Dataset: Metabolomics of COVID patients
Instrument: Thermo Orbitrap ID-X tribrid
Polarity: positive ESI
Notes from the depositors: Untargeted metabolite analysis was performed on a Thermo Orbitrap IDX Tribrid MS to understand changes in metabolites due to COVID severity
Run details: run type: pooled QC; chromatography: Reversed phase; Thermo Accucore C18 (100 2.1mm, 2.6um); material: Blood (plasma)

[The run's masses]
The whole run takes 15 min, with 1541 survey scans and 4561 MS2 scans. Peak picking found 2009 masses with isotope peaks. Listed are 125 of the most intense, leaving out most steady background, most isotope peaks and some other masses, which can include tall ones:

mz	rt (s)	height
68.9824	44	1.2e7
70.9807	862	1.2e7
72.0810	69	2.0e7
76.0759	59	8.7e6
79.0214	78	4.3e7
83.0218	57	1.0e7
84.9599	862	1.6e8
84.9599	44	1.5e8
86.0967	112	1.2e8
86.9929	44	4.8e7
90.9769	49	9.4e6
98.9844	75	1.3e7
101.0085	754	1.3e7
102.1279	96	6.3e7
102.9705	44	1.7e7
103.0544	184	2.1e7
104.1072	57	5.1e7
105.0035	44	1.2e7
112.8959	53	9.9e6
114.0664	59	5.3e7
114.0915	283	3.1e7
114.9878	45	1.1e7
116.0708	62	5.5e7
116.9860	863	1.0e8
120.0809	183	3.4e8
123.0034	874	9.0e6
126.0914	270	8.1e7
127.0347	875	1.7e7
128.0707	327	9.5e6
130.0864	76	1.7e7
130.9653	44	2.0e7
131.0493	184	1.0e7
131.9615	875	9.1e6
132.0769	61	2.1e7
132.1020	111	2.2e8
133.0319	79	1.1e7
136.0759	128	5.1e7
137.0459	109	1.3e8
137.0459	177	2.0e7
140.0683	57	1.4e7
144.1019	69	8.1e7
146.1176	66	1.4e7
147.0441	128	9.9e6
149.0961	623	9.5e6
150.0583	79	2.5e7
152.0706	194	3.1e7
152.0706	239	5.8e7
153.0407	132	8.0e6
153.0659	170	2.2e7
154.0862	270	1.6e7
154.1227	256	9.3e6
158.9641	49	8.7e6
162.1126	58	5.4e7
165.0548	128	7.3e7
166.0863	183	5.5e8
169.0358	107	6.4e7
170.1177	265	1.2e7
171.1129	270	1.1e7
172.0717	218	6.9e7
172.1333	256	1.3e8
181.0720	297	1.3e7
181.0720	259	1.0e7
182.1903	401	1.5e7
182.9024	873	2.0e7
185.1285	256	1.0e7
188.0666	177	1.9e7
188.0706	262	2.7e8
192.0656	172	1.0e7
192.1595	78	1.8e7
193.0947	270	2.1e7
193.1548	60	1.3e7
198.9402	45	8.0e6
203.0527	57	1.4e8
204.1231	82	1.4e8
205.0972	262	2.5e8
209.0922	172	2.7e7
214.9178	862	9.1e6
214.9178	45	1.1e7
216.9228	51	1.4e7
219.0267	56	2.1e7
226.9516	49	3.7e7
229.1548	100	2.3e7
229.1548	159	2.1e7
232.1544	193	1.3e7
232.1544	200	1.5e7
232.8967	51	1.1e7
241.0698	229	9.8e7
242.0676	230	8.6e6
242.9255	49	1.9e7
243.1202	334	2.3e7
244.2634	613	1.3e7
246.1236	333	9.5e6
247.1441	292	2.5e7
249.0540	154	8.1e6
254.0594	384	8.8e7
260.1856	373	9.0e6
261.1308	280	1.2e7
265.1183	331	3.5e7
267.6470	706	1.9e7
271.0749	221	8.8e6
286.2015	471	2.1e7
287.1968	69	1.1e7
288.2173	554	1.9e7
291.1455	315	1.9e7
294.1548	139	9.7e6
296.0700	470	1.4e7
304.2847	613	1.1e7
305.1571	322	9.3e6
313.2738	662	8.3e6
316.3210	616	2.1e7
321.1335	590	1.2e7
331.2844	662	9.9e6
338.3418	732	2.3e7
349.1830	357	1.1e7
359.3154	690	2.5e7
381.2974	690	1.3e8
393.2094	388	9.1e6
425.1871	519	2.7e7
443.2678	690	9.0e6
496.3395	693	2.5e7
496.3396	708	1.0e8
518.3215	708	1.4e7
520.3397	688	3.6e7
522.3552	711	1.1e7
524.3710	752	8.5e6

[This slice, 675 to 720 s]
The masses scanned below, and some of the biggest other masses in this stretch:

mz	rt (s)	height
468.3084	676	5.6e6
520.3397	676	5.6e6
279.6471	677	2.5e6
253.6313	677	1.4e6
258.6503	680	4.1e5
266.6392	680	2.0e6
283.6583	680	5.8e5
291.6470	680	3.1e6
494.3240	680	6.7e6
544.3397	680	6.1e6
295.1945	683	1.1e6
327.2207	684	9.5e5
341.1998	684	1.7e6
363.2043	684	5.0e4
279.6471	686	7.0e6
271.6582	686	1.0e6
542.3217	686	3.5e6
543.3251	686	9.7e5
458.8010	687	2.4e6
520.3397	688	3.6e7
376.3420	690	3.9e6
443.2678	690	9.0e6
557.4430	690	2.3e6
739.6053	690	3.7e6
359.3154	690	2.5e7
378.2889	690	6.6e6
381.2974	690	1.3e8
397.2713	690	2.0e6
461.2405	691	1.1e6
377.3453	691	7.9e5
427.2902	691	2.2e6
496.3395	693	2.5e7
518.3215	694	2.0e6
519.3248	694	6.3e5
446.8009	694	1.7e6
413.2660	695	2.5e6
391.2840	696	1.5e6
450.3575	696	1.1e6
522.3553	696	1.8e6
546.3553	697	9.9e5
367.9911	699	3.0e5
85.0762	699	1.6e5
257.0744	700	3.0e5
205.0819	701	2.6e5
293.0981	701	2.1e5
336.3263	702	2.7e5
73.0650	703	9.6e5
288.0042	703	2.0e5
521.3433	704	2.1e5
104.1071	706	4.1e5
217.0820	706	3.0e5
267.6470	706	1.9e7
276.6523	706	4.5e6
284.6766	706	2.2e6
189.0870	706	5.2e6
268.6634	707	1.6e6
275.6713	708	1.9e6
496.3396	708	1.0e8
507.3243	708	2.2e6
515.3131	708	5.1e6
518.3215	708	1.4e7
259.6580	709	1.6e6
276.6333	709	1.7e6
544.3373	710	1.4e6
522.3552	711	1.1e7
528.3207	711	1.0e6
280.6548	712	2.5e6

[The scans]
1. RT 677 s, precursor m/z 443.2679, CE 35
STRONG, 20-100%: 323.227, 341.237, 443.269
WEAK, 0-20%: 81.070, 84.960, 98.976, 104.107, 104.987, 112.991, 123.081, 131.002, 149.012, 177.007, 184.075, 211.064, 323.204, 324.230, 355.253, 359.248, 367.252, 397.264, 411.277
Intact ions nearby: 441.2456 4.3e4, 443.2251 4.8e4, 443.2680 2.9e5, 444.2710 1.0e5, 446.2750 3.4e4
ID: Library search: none. Ranked ion formulas (unconfirmed): C21H39N4O4S+ 0.18. Neutral losses: CH2O2 to 397.264.

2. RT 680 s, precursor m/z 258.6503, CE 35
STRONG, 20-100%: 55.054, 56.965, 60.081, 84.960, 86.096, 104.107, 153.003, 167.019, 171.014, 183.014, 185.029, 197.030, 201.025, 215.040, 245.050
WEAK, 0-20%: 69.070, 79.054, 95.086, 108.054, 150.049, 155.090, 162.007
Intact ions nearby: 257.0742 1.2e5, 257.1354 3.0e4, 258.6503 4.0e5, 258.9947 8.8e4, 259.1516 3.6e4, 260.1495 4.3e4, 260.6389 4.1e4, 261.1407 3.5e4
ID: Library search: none. No formula scored well. Low-mass fragments fit 55.054 C4H7+.

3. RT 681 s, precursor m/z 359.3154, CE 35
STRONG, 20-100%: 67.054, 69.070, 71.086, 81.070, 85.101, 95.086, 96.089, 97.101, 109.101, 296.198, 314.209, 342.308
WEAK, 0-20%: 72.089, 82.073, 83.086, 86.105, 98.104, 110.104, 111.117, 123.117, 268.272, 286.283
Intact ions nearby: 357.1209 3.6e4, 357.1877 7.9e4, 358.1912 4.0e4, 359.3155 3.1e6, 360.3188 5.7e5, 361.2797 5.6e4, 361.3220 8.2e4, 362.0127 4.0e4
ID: Ion formula C21H43O4+; adduct and structure open. Estimated probability 1.00. Class: Glycerolipids.
Peak assignments: 67.054 = C5H7+; 69.070 = C5H9+; 71.086 = C5H11+; 81.070 = C6H9+; 83.086 = C6H11+; 85.101 = C6H13+; 95.086 = C7H11+; 97.101 = C7H13+; 109.101 = C8H13+; 111.117 = C8H15+; 123.117 = C9H15+

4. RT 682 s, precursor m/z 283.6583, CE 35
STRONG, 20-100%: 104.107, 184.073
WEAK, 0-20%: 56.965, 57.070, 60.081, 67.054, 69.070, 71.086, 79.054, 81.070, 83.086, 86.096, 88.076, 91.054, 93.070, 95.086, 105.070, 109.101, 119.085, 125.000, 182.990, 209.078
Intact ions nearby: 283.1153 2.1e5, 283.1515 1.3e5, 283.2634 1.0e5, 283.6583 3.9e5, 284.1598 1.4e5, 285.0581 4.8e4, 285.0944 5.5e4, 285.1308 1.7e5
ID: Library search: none. No formula scored well. Low-mass fragments fit 83.086 C6H11+, 81.070 C6H9+, 79.054 C6H7+, 71.086 C5H11+, 69.070 C5H9+, 67.054 C5H7+, 60.081 C3H10N+, 57.070 C4H9+. The spectrum may be mixed.

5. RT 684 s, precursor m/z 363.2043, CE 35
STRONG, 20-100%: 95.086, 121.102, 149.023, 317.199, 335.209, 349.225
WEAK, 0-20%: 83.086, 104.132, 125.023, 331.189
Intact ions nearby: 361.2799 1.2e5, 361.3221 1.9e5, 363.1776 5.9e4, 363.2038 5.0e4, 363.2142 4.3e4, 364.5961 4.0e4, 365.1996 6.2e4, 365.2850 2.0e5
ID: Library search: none. Ranked ion formulas (unconfirmed): C17H32ClN2O4+ 0.16; C21H28N2NaO2+ 0.10. Neutral losses: CO to 335.209, CH2O2 to 317.199. Low-mass fragments fit 125.023 C6H5O3+, 121.102 C9H13+, 95.086 C7H11+. The spectrum may be mixed.

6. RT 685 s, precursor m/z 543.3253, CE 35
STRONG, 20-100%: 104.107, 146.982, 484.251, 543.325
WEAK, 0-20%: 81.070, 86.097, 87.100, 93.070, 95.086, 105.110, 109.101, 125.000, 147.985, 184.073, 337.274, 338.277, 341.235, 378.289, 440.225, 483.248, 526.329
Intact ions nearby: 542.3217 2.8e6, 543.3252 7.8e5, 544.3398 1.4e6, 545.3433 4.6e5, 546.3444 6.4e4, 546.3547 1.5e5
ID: Likely the lipid LPC 18:2 (C26H50NO7P, [M+Na]+). What was isolated is the M+1 isotope of that ion. Estimated probability 0.87.

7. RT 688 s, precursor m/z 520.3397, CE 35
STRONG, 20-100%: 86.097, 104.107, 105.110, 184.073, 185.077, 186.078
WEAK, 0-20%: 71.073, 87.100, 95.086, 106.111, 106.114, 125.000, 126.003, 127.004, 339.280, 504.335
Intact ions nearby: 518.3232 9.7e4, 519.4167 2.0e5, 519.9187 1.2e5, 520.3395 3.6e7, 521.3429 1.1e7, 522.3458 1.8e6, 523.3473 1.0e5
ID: Level 3: LPC 18:2 | C26H50NO7P | [M+H]+.
Peak assignments: 86.097 = C5H12N+; 104.107 = C5H14NO+; 125.000 = C2H6O4P+; 184.073 = C5H15NO4P+

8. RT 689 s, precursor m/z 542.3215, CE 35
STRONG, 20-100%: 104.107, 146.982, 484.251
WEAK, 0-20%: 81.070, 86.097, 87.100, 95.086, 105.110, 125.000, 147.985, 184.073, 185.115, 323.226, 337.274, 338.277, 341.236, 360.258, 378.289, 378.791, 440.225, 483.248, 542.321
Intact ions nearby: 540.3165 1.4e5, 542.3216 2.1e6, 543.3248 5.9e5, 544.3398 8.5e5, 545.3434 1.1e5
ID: Comes out with scan 7, and the two masses fit one molecule, C26H50NO7P, as [M+H]+ there and [M+Na]+ here. The ion is then C26H50NNaO7P+.
Peak assignments: 86.097 = C5H12N+; 104.107 = C5H14NO+; 146.982 = C2H5NaO4P+; 483.248 = C23H41NaO7P+ (C3H9N lost); 542.321 = precursor

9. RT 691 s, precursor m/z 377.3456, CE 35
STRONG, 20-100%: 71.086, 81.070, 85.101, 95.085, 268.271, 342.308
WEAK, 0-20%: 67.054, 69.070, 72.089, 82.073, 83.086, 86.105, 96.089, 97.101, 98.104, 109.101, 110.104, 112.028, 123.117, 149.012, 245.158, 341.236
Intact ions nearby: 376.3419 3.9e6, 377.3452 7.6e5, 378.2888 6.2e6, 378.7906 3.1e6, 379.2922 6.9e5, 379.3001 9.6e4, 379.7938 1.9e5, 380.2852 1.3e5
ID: Ion formula C21H46NO4+; adduct and structure open. What was isolated is the M+1 isotope of that ion.

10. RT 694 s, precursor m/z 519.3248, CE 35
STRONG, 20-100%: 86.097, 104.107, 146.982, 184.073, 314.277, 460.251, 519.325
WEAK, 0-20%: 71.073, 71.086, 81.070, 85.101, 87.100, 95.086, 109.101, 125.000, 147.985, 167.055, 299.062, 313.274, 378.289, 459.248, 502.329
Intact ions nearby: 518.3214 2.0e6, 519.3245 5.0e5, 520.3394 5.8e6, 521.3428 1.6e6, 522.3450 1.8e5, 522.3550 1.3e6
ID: Ion formula C24H50NNaO7P+; adduct and structure open. What was isolated is the M+1 isotope of that ion. Estimated probability 0.98.

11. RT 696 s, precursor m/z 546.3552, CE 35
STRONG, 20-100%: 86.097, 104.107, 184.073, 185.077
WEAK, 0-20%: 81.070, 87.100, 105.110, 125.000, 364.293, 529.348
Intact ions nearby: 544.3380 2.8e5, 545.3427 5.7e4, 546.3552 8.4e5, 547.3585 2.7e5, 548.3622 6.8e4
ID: lysophosphatidylcholine; LPC 20:3; C28H52NO7P; [M+H]+.
Peak assignments: 86.097 = C5H12N+; 104.107 = C5H14NO+; 125.000 = C2H6O4P+; 184.073 = C5H15NO4P+

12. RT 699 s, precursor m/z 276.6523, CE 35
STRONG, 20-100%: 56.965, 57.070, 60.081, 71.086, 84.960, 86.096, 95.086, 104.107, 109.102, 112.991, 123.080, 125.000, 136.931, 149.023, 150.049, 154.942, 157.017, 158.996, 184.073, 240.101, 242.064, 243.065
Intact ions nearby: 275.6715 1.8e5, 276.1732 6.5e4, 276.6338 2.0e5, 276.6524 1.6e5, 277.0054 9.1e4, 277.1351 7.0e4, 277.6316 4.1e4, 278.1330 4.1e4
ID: Reads as multiply charged ion. This ion alone may not settle the call. Estimated probability 0.90. The spectrum may be mixed.

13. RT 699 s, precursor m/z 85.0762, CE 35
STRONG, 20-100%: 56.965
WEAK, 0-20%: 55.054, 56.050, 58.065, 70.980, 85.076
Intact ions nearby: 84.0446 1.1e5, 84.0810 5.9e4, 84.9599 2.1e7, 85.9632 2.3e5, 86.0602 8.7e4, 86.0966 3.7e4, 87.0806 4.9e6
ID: Ion formula C4H9N2+; adduct and structure open. Possibly formed in the source. Much of the strong signal is not assigned to this ion. The spectrum may be mixed.

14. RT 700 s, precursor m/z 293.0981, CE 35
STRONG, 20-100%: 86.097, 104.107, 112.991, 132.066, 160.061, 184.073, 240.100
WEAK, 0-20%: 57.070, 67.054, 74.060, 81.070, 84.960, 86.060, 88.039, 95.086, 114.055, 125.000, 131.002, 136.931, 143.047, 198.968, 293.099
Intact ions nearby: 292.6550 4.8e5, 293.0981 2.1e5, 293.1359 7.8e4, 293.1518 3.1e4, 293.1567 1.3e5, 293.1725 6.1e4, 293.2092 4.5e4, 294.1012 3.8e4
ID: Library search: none. No formula scored well. Low-mass fragments fit 160.061 C6H10NO4+, 132.066 C5H10NO3+, 114.055 C5H8NO2+, 104.107 C5H14NO+, 95.086 C7H11+, 88.039 C3H6NO2+, 86.097 C5H12N+, 86.060 C4H8NO+, 81.070 C6H9+, 74.060 C3H8NO+, 67.054 C5H7+, 57.070 C4H9+. Often a marker: 104.107 (choline); isomers are possible. The spectrum may be mixed.

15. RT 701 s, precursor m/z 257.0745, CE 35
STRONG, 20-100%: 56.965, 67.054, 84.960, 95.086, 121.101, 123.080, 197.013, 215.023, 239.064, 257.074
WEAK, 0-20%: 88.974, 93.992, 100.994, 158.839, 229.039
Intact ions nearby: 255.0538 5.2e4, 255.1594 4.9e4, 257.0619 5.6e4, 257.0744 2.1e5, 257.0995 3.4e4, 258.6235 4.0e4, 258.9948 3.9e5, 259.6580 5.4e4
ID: Tentative composition C8H14N2NaO6+. This ion alone may not settle the call.

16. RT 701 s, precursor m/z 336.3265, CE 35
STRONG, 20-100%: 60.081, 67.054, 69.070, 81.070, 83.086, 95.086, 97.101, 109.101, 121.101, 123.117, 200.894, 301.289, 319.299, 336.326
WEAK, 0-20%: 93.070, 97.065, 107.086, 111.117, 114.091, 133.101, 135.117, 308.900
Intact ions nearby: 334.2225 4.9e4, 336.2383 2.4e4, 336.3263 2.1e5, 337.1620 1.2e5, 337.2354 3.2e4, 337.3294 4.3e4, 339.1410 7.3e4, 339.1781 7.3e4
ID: Tentatively the lipid FA 22:2 amide (C22H41NO, [M+H]+). Estimated probability 0.59.
Peak assignments: 60.081 = C3H10N+; 67.054 = C5H7+; 69.070 = C5H9+; 81.070 = C6H9+; 83.086 = C6H11+; 93.070 = C7H9+; 95.086 = C7H11+; 97.065 = C6H9O+; 97.101 = C7H13+; 107.086 = C8H11+; 109.101 = C8H13+; 111.117 = C8H15+; 114.091 = C6H12NO+; 121.101 = C9H13+; 123.117 = C9H15+; 133.101 = C10H13+; 135.117 = C10H15+; 301.289 = C22H37+ (H2O + NH3 lost); 319.299 = C22H39O+ (NH3 lost); 336.326 = precursor

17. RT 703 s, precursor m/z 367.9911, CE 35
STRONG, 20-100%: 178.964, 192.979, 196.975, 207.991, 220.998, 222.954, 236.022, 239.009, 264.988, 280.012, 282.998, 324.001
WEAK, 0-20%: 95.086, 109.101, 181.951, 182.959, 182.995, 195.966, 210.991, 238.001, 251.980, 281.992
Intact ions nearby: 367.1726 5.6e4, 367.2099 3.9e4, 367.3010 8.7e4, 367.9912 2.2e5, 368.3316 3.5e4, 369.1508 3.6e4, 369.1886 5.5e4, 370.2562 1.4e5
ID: Reads as iron adduct ion (FeC9H14NO11+). Estimated probability 0.84.

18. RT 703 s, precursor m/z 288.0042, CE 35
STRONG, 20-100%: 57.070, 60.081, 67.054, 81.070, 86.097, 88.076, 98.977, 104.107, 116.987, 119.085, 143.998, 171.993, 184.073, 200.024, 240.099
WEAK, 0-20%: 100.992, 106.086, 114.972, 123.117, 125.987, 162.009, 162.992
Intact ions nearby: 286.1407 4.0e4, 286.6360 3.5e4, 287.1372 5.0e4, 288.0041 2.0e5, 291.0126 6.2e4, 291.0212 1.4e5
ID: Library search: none. No formula scored well. Low-mass fragments fit 86.097 C5H12N+, 81.070 C6H9+, 67.054 C5H7+, 60.081 C3H10N+, 57.070 C4H9+.

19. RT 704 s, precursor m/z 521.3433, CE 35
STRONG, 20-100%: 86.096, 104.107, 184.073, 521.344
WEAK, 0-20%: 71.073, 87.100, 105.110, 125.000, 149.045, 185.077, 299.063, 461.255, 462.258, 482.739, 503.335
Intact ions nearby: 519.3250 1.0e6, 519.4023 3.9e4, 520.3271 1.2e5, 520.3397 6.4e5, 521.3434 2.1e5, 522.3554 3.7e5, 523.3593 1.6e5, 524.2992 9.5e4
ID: Likely the lipid LPC 18:2 (C26H50NO7P, [M+H]+). What was isolated is the M+1 isotope of that ion. Estimated probability 0.82.

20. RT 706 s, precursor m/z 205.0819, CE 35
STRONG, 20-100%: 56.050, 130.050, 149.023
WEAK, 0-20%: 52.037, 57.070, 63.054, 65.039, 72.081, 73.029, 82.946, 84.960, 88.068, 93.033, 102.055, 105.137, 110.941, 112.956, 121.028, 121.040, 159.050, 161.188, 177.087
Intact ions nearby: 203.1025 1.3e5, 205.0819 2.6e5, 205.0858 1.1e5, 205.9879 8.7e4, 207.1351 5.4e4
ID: C7H13N2O5+; most likely C7H12N2O5 as [M+H]+. No structure assigned. Estimated probability 0.91.
Peak assignments: 56.050 = C3H6N+; 57.070 = C4H9+; 65.039 = C5H5+; 72.081 = C4H10N+; 73.029 = C3H5O2+; 102.055 = C4H8NO2+; 130.050 = C5H8NO3+ (C2H5NO2 lost)
Structure candidates for C7H12N2O5 [M+H]+, most likely first: O=CN(CCNCC(=O)O)CC(=O)O (in silico), p=0.18; glycyl-glutamate, NCC(=O)NC(CCC(=O)O)C(=O)O, p=0.04; other, p=0.78

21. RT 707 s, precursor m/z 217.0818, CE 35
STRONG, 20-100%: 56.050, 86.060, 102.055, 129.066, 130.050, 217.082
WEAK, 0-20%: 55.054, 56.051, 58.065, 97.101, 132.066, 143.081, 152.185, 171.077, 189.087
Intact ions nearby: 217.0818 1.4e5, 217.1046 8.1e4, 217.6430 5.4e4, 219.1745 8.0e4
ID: Ion formula C8H13N2O5+; adduct and structure open. Estimated probability 0.99. Class: Carboxylic acids and derivatives.
Peak assignments: 55.054 = C4H7+; 56.050 = C3H6N+; 58.065 = C3H8N+; 86.060 = C4H8NO+; 97.101 = C7H13+; 102.055 = C4H8NO2+; 129.066 = C5H9N2O2+ (C3H4O3 lost); 130.050 = C5H8NO3+ (C3H5NO2 lost); 132.066 = C5H10NO3+ (C3H3NO2 lost); 143.081 = C6H11N2O2+ (C2H2O3 lost); 171.077 = C7H11N2O3+ (CH2O2 lost); 189.087 = C7H13N2O4+ (CO lost); 217.082 = precursor

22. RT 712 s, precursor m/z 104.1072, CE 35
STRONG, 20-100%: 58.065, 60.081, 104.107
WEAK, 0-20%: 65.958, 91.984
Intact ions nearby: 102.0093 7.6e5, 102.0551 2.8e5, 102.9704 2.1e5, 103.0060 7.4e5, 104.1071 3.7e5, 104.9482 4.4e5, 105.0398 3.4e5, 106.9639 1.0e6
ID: Ion formula C5H14NO+; adduct and structure open. Estimated probability 1.00. Class: Organonitrogen compounds. Possibly formed in the source.
Peak assignments: 58.065 = C3H8N+ (C2H6O lost); 60.081 = C3H10N+ (C2H4O lost); 104.107 = precursor

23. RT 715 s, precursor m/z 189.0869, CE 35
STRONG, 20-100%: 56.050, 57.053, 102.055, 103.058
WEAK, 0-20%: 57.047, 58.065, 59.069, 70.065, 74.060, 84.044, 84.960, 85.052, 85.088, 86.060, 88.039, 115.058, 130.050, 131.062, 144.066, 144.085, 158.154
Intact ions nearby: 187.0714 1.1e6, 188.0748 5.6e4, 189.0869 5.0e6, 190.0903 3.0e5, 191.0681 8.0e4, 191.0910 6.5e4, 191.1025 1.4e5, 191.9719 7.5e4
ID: Ion formula C7H13N2O4+; adduct and structure open. Estimated probability 0.94.
Peak assignments: 56.050 = C3H6N+; 58.065 = C3H8N+; 70.065 = C4H8N+; 74.060 = C3H8NO+; 86.060 = C4H8NO+; 88.039 = C3H6NO2+; 102.055 = C4H8NO2+ (C3H5NO2 lost); 130.050 = C5H8NO3+ (C2H5NO lost); 144.066 = C6H10NO3+ (CH3NO lost)

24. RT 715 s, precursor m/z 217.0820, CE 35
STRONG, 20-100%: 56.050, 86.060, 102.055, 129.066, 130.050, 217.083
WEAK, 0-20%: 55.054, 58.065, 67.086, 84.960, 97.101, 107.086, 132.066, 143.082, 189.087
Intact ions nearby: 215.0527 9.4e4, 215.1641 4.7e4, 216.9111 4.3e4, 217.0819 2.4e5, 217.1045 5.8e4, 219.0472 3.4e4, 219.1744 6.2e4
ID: Ion formula C8H13N2O5+; adduct and structure open. Estimated probability 0.99.
Peak assignments: 55.054 = C4H7+; 56.050 = C3H6N+; 58.065 = C3H8N+; 86.060 = C4H8NO+; 97.101 = C7H13+; 102.055 = C4H8NO2+; 129.066 = C5H9N2O2+ (C3H4O3 lost); 130.050 = C5H8NO3+ (C3H5NO2 lost); 132.066 = C5H10NO3+ (C3H3NO2 lost); 143.082 = C6H11N2O2+ (C2H2O3 lost); 189.087 = C7H13N2O4+ (CO lost); 217.083 = precursor

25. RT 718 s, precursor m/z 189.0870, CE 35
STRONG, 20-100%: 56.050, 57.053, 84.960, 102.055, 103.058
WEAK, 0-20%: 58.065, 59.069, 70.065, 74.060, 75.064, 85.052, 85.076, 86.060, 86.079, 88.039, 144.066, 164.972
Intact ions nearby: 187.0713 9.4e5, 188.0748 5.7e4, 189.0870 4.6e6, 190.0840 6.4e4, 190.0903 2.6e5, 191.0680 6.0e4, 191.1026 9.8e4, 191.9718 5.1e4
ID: Ion formula C7H13N2O4+; adduct and structure open. Estimated probability 0.94.
Peak assignments: 56.050 = C3H6N+; 58.065 = C3H8N+; 70.065 = C4H8N+; 74.060 = C3H8NO+; 86.060 = C4H8NO+; 88.039 = C3H6NO2+; 102.055 = C4H8NO2+ (C3H5NO2 lost); 144.066 = C6H10NO3+ (CH3NO lost)

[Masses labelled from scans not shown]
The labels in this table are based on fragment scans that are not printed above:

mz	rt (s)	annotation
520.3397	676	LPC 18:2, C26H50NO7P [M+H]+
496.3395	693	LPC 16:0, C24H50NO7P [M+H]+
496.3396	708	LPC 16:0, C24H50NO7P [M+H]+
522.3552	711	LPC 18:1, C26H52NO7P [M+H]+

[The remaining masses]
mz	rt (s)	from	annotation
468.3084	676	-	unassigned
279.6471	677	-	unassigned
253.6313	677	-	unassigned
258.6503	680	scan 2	unassigned
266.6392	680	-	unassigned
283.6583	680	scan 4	unassigned
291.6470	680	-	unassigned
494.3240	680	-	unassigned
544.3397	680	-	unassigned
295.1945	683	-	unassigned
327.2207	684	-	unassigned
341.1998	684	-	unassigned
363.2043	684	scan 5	unassigned
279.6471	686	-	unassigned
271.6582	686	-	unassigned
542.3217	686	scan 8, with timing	probably [M+Na]+ of the molecule that gives 520.3397 (LPC 18:2)
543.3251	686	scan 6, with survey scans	probably an isotope peak of 542.3217
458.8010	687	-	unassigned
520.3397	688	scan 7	LPC 18:2, C26H50NO7P [M+H]+
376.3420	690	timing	probably [M+NH4]+ of the molecule that gives 359.3154 (C21H42O4)
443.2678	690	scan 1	unassigned
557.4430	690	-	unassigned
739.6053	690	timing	probably [2M+Na]+ of the molecule that gives 359.3154 (C21H42O4)
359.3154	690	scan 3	C21H43O4+, which with 381.2974, 376.3420, 397.2713 and 739.6053 fits [M+H]+ of C21H42O4
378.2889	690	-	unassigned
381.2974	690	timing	probably [M+Na]+ of the molecule that gives 359.3154 (C21H42O4)
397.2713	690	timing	probably [M+K]+ of the molecule that gives 359.3154 (C21H42O4)
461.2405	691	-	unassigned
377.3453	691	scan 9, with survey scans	probably an isotope peak of 376.3420
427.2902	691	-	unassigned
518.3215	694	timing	probably [M+Na]+ of the molecule that gives 496.3395 (LPC 16:0)
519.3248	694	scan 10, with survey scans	probably an isotope peak of 518.3215
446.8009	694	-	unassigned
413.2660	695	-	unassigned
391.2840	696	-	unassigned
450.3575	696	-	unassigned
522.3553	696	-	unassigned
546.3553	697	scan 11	LPC 20:3, C28H52NO7P [M+H]+
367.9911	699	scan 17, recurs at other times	probably an iron adduct ion (perhaps background, or a peak's tail)
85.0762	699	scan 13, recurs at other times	probably C4H9N2+ (the spectrum may be mixed) (perhaps background, or a peak's tail)
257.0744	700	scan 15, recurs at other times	tentatively C8H14N2NaO6+ (perhaps background, or a peak's tail)
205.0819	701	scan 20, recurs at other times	probably C7H12N2O5 [M+H]+ (perhaps background, or a peak's tail)
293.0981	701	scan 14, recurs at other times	unassigned (perhaps background, or a peak's tail)
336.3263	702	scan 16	tentatively FA 22:2 amide, C22H41NO [M+H]+, usually a lab contaminant
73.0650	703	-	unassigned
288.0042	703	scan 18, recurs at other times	unassigned (perhaps background, or a peak's tail)
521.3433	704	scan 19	perhaps an isotope peak of C26H51NO7P+
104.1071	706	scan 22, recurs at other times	C5H14NO+ (perhaps background, or a peak's tail)
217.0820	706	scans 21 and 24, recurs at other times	C8H13N2O5+ (perhaps background, or a peak's tail)
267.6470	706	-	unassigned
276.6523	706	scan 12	probably a multiply charged ion
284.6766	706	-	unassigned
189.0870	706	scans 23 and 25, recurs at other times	C7H13N2O4+ (perhaps background, or a peak's tail)
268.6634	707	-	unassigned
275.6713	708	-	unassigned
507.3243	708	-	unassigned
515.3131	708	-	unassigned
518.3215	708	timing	probably [M+Na]+ of the molecule that gives 496.3396 (LPC 16:0)
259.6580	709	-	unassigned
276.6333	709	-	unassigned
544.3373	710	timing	probably [M+Na]+ of the molecule that gives 522.3552 (LPC 18:1)
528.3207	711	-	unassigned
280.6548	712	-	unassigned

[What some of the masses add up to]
- At 688 s, 2 masses probably come from one molecule, LPC 18:2 (C26H50NO7P): 520.3397 [M+H]+ and 542.3217 [M+Na]+.
- At 690 s, 5 masses probably come from one molecule, C21H42O4: 359.3154 [M+H]+, 381.2974 [M+Na]+, 376.3420 [M+NH4]+, 397.2713 [M+K]+ and 739.6053 [2M+Na]+.
- At 693 s, 2 masses probably come from one molecule, LPC 16:0 (C24H50NO7P): 496.3395 [M+H]+ and 518.3215 [M+Na]+.
- At 708 s, 2 masses probably come from one molecule, LPC 16:0 (C24H50NO7P): 496.3396 [M+H]+ and 518.3215 [M+Na]+.
- At 711 s, 2 masses probably come from one molecule, LPC 18:1 (C26H52NO7P): 522.3552 [M+H]+ and 544.3373 [M+Na]+.